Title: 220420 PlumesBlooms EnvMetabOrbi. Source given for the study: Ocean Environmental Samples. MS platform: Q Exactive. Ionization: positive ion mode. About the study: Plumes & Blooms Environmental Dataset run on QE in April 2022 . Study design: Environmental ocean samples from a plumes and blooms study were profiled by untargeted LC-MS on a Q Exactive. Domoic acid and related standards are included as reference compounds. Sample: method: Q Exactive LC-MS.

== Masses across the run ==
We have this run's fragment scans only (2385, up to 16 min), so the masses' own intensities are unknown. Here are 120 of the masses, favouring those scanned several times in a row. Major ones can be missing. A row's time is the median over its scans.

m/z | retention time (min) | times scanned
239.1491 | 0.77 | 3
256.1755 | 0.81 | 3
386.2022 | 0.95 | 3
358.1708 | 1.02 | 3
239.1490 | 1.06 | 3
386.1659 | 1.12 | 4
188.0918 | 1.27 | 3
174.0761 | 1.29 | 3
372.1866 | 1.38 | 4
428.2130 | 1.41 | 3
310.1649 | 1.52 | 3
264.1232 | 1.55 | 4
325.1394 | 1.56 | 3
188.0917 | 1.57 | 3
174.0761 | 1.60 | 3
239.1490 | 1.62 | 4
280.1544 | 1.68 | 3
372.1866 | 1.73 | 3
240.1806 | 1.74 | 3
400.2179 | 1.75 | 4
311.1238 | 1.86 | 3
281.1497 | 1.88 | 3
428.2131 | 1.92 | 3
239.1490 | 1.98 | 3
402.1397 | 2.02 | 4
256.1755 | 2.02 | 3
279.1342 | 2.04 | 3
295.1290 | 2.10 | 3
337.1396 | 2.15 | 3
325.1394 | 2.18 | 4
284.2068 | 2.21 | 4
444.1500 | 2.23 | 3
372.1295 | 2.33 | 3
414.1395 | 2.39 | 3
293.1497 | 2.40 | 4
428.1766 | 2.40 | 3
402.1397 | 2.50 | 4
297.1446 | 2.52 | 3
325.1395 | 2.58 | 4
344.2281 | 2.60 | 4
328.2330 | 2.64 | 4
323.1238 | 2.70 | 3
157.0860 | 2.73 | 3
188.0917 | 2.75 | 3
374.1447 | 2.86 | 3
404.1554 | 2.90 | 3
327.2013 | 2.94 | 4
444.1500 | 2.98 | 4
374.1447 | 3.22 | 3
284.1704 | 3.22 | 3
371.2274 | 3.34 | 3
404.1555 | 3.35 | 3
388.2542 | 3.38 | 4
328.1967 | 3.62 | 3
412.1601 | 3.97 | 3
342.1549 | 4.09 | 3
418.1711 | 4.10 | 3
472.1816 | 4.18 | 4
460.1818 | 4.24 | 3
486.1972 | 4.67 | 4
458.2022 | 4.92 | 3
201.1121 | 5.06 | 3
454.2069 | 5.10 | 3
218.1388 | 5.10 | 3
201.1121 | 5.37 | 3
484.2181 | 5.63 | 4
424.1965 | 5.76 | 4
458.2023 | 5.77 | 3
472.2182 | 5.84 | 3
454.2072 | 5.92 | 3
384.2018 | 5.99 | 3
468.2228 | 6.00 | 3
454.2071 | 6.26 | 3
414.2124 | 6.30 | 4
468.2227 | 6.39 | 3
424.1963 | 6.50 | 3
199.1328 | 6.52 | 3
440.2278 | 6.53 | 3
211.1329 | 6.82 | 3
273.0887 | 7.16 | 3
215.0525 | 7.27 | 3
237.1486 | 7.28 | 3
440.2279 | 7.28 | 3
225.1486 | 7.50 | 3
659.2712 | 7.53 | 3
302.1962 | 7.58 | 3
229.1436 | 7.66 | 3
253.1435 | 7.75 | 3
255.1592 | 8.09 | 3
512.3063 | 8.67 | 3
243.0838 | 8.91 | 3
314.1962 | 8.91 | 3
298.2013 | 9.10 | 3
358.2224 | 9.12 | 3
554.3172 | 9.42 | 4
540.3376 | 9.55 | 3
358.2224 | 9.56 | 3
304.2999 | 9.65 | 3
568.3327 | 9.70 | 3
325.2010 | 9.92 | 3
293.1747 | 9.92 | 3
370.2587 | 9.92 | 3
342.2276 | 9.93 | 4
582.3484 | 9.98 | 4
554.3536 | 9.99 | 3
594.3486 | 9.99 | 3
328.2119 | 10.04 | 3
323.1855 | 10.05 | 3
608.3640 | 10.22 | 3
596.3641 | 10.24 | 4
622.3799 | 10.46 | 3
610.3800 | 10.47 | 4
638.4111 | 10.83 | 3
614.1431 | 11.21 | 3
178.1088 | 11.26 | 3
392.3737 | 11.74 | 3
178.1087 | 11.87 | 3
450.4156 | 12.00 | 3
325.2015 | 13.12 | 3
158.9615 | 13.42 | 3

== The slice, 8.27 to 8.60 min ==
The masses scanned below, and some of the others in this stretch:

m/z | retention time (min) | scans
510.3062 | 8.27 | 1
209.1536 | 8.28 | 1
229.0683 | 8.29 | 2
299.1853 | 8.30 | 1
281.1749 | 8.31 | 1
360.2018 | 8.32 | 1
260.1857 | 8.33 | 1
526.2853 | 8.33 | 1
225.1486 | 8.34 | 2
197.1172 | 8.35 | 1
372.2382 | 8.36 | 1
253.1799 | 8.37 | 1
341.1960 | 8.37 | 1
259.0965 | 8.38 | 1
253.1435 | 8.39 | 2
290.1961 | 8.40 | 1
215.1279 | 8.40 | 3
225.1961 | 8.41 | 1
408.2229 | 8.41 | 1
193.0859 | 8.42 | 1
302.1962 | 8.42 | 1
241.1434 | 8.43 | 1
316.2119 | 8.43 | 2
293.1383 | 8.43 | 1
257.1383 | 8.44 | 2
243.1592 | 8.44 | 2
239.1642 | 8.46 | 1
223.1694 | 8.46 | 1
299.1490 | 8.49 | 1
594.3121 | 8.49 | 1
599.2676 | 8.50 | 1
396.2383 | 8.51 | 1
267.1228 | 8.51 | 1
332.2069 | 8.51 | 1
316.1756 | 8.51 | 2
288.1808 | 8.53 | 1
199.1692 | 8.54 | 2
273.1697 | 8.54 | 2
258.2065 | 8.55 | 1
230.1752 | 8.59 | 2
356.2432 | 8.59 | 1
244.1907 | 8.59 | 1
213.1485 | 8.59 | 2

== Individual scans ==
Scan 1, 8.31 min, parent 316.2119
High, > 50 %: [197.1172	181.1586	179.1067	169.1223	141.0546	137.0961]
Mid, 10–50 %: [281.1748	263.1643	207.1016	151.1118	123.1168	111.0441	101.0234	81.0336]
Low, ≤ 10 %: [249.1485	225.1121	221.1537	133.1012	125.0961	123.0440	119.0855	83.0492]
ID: Precursor loses H2O + NH3 to 281.1748. Likely formula C16H26O5 ([M+NH4]+, ion C16H30NO5+).

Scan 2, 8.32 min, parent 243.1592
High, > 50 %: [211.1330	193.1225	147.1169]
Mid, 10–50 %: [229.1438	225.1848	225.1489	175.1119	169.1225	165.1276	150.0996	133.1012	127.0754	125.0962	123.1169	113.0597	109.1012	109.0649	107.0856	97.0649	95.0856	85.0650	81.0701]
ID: Assigned ions: 193.1225 C12H17O2+, 147.1169 C11H15+. Ion formula C13H23O4+; adduct and structure open.

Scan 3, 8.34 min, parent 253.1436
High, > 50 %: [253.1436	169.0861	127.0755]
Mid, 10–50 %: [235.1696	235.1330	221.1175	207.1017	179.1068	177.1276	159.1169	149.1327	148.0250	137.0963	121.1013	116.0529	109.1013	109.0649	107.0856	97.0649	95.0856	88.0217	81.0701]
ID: Ion formula C14H21O4+; adduct and structure open.

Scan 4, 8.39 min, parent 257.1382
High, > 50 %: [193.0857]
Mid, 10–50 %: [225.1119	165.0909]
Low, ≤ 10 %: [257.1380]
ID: Ion formula C13H21O5+; adduct and structure open.

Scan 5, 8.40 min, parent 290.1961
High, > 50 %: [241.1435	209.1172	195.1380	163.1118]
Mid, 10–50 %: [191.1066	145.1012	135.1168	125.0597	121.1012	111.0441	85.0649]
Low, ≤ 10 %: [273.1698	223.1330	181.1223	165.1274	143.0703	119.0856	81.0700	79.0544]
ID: Fragment formulas: 241.1435 C13H21O4+, 209.1172 C12H17O3+, 195.1380 C12H19O2+, 163.1118 C11H15O+, 125.0597 C7H9O2+, 111.0441 C6H7O2+. Ion formula C14H28NO5+; adduct and structure open.

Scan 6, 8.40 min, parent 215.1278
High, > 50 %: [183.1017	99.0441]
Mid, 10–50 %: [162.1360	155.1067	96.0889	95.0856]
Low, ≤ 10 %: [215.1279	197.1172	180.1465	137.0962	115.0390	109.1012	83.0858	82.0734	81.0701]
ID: Fragment formulas: 183.1017 C10H15O3+, 155.1067 C9H15O2+, 115.0390 C5H7O3+, 99.0441 C5H7O2+, 95.0856 C7H11+, 81.0701 C6H9+. Likely formula C11H18O4 ([M+H]+, ion C11H19O4+). Likely class: Keto acids and derivatives.
Structure candidates for C11H18O4 [M+H]+, most likely first:
methyl 4,6-dioxodecanoate, CCCCC(=O)CC(=O)CCC(=O)OC, p=18%
methyl 6,9-dioxodecanoate, COC(=O)CCCCC(=O)CCC(C)=O, p=3%
not listed, p=79%

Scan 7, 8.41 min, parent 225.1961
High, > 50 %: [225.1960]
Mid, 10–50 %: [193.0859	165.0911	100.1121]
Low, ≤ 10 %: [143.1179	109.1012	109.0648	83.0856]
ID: Fragments: 143.1179 C7H15N2O+, 100.1121 C6H14N+. Tentatively Dicyclohexylurea, O=C(NC1CCCCC1)NC1CCCCC1 (C13H24N2O, [M+H]+).
Structure candidates for C13H24N2O [M+H]+, most likely first:
Dicyclohexylurea, O=C(NC1CCCCC1)NC1CCCCC1, p=68%
not listed, p=32%

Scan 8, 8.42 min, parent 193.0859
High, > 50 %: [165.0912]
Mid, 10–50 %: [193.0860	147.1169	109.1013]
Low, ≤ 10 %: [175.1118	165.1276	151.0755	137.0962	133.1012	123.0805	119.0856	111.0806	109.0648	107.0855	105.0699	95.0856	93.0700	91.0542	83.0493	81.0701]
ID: Fragments: 165.0912 C10H13O2+, 123.0805 C8H11O+, 119.0856 C9H11+, 109.1013 C8H13+, 109.0648 C7H9O+, 105.0699 C8H9+. Ion formula C11H13O3+; adduct and structure open.

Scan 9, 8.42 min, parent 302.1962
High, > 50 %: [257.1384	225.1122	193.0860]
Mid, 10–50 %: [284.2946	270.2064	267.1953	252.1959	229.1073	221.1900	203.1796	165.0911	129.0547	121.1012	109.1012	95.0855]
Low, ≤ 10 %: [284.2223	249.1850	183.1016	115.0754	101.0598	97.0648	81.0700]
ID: Precursor loses C2H7N to 257.1384. Peaks explained: 257.1384 C13H21O5+, 225.1122 C12H17O4+. Tentative composition C15H28NO5+.

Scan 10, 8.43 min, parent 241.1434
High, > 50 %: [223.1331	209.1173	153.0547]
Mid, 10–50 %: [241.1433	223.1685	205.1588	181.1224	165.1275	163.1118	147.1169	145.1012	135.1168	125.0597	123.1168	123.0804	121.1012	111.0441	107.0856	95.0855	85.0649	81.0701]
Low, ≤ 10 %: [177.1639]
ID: Ion formula C13H21O4+; adduct and structure open.

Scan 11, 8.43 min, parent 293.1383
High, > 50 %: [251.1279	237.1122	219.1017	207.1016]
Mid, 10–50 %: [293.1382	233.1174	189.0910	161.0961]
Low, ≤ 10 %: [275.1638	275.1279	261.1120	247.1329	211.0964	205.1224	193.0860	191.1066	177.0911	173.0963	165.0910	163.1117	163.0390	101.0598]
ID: Ion formula C16H21O5+; adduct and structure open.

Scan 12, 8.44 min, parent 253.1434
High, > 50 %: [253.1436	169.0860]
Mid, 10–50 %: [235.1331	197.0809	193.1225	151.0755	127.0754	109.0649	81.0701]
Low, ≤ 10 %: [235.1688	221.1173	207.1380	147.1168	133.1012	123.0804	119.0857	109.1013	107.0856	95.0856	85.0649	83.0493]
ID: Likely formula C14H20O4 ([M+H]+, ion C14H21O4+).

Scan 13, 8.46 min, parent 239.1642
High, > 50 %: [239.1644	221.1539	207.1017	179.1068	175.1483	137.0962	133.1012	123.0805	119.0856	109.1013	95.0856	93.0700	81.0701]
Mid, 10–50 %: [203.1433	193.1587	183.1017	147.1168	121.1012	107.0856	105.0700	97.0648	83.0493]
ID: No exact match. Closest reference: 5-hydroxyculmorin, CC1(C)C(O)CCC2(C)C3C(O)CC2(C)C(O)C31 ([M+H-H2O]+ 237.1849), shifted by +1.9793 (+O -CH2). (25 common, 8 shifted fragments) That gives C14H23O3+. The link is tentative.

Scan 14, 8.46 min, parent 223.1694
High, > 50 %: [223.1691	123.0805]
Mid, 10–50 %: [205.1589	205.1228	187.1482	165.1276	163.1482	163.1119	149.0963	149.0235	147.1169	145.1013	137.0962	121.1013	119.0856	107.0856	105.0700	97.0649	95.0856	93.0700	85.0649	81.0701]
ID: Ion formula C14H23O2+; adduct and structure open.

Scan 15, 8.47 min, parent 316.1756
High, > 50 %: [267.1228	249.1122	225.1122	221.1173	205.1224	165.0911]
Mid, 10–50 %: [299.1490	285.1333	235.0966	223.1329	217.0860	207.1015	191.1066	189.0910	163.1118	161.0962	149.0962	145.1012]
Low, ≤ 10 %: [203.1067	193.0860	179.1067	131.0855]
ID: Assigned product ions: 267.1228 C14H19O5+, 249.1122 C14H17O4+, 225.1122 C12H17O4+, 221.1173 C13H17O3+, 205.1224 C13H17O2+, 165.0911 C10H13O2+. Likely formula C15H22O6 ([M+NH4]+, ion C15H26NO6+).

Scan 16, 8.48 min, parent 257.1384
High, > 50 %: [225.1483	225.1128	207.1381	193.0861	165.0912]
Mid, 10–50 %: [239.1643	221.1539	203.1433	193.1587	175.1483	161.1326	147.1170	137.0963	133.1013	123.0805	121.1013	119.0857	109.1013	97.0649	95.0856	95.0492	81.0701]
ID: Precursor loses CH4O to 225.1128, C6H10O5 to 95.0856. Tentative composition C13H21O5+. This spectrum alone may not be enough to confirm it.

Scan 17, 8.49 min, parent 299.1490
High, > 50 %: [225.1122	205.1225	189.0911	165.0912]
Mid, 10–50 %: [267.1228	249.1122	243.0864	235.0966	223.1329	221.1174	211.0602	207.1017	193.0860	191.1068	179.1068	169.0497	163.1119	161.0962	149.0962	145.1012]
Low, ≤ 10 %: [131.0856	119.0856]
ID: Appears at about the same time as scan 15, and the two masses fit one molecule, C15H22O6, as [M+NH4]+ there and [M+H]+ here. The ion is then C15H23O6+.

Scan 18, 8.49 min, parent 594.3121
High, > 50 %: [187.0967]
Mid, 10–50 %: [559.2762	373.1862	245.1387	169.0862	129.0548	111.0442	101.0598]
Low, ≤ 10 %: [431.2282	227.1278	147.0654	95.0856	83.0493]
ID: Fragment formulas: 245.1387 C12H21O5+, 187.0967 C9H15O4+, 111.0442 C6H7O2+. Likely formula C27H44O13 ([M+NH4]+, ion C27H48NO13+). Likely class: Carboxylic acids and derivatives.

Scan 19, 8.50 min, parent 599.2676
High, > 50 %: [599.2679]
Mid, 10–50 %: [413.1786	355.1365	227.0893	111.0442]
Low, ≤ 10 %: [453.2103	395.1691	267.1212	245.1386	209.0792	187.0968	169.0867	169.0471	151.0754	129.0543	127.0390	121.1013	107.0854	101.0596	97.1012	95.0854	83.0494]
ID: Elutes with scan 18, and the two masses fit one molecule, C27H44O13, as [M+NH4]+ there and [M+Na]+ here. The ion is then C27H44NaO13+.

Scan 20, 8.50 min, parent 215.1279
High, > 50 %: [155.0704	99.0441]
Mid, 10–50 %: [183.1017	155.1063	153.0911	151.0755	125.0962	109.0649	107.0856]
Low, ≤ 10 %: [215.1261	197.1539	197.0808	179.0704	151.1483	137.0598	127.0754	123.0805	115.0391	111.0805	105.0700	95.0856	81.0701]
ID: Assigned ions: 155.0704 C8H11O3+, 99.0441 C5H7O2+. Ion formula C11H19O4+; adduct and structure open. Possibly formed in the source.

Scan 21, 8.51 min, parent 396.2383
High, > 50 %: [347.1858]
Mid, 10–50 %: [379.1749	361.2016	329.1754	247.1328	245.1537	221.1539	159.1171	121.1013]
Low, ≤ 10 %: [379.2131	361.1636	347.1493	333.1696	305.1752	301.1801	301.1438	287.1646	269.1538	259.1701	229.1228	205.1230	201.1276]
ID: Likely formula C21H30O6 ([M+NH4]+, ion C21H34NO6+).

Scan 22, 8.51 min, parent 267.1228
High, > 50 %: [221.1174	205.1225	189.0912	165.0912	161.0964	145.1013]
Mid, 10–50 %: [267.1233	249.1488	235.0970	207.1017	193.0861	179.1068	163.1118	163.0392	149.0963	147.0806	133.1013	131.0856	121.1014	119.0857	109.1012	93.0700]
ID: Assigned product ions: 189.0912 C12H13O2+, 165.0912 C10H13O2+. Ion formula C14H19O5+; adduct and structure open.

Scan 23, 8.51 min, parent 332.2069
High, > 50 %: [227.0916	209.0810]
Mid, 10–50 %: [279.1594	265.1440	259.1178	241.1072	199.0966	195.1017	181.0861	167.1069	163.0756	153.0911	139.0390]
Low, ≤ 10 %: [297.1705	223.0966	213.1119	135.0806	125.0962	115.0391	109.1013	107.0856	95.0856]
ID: Ion formula C16H30NO6+; adduct and structure open. A better scan would help confirm this. Some main peaks are unassigned, so the spectrum may be mixed.

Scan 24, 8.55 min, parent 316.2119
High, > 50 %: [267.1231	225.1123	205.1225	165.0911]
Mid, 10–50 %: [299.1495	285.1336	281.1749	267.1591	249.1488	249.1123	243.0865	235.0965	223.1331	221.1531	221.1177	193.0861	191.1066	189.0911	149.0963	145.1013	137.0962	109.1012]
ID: Likely formula C16H26O5 ([M+NH4]+, ion C16H30NO5+).

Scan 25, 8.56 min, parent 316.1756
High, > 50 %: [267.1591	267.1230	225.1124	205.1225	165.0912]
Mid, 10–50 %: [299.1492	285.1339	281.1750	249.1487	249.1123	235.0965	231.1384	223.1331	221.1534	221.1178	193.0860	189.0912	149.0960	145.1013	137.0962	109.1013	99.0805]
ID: Fragment formulas: 267.1230 C14H19O5+, 165.0912 C10H13O2+. Ion formula C15H26NO6+; adduct and structure open.

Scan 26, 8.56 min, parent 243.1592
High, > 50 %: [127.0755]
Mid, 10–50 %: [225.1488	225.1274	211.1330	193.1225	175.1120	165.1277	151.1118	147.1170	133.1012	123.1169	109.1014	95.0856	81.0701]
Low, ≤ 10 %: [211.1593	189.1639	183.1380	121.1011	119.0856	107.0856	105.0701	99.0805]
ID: Ion formula C13H23O4+; adduct and structure open.

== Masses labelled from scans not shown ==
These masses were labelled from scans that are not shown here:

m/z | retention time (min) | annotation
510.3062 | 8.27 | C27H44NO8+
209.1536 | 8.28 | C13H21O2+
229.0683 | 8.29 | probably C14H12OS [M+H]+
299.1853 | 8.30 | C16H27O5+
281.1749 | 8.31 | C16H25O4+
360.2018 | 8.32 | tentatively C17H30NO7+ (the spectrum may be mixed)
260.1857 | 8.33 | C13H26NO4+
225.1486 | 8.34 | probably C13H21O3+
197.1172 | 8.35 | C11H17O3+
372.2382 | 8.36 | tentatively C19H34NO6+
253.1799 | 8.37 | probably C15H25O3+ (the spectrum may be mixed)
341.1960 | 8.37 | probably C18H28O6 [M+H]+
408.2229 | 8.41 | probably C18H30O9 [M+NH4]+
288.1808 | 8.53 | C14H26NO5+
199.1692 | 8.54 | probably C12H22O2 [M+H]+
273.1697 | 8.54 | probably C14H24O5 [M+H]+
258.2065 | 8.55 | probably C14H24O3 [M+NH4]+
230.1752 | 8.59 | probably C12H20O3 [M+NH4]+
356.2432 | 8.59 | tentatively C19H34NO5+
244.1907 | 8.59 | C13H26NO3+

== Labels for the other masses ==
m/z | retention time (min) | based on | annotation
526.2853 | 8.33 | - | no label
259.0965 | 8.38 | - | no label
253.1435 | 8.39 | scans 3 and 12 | probably C14H20O4 [M+H]+
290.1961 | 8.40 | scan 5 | C14H28NO5+
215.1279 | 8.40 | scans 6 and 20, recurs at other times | probably C11H18O4 [M+H]+ (perhaps background, or a peak's tail)
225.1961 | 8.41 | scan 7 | tentatively Dicyclohexylurea, C13H24N2O [M+H]+, usually a lab contaminant
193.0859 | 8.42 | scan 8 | C11H13O3+
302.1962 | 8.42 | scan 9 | tentatively C15H28NO5+
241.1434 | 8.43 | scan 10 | C13H21O4+
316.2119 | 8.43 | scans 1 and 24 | probably C16H26O5 [M+NH4]+
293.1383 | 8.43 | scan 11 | C16H21O5+
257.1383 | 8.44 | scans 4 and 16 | C13H21O5+
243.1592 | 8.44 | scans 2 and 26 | C13H23O4+
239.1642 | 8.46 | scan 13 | C14H23O3+
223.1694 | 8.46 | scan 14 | C14H23O2+
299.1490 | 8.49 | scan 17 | probably C15H22O6 [M+H]+
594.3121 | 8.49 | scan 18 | probably C27H44O13 [M+NH4]+
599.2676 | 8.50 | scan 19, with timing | probably [M+Na]+ of the molecule that gives 594.3121 (C27H44O13)
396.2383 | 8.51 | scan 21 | probably C21H30O6 [M+NH4]+
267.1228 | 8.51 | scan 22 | C14H19O5+
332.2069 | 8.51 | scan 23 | probably C16H30NO6+ (the spectrum may be mixed)
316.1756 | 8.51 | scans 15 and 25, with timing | probably [M+NH4]+ of the molecule that gives 299.1490 (C15H22O6)
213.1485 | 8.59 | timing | probably [M+H]+ of the molecule that gives 230.1752 (C12H20O3)

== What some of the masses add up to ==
- At 8.49 min, 2 masses probably come from one molecule, C15H22O6: 299.1490 [M+H]+ and 316.1756 [M+NH4]+.
- At 8.49 min, 2 masses probably come from one molecule, C27H44O13: 594.3121 [M+NH4]+ and 599.2676 [M+Na]+.
- At 8.59 min, 2 masses probably come from one molecule, C12H20O3: 230.1752 [M+NH4]+ and 213.1485 [M+H]+.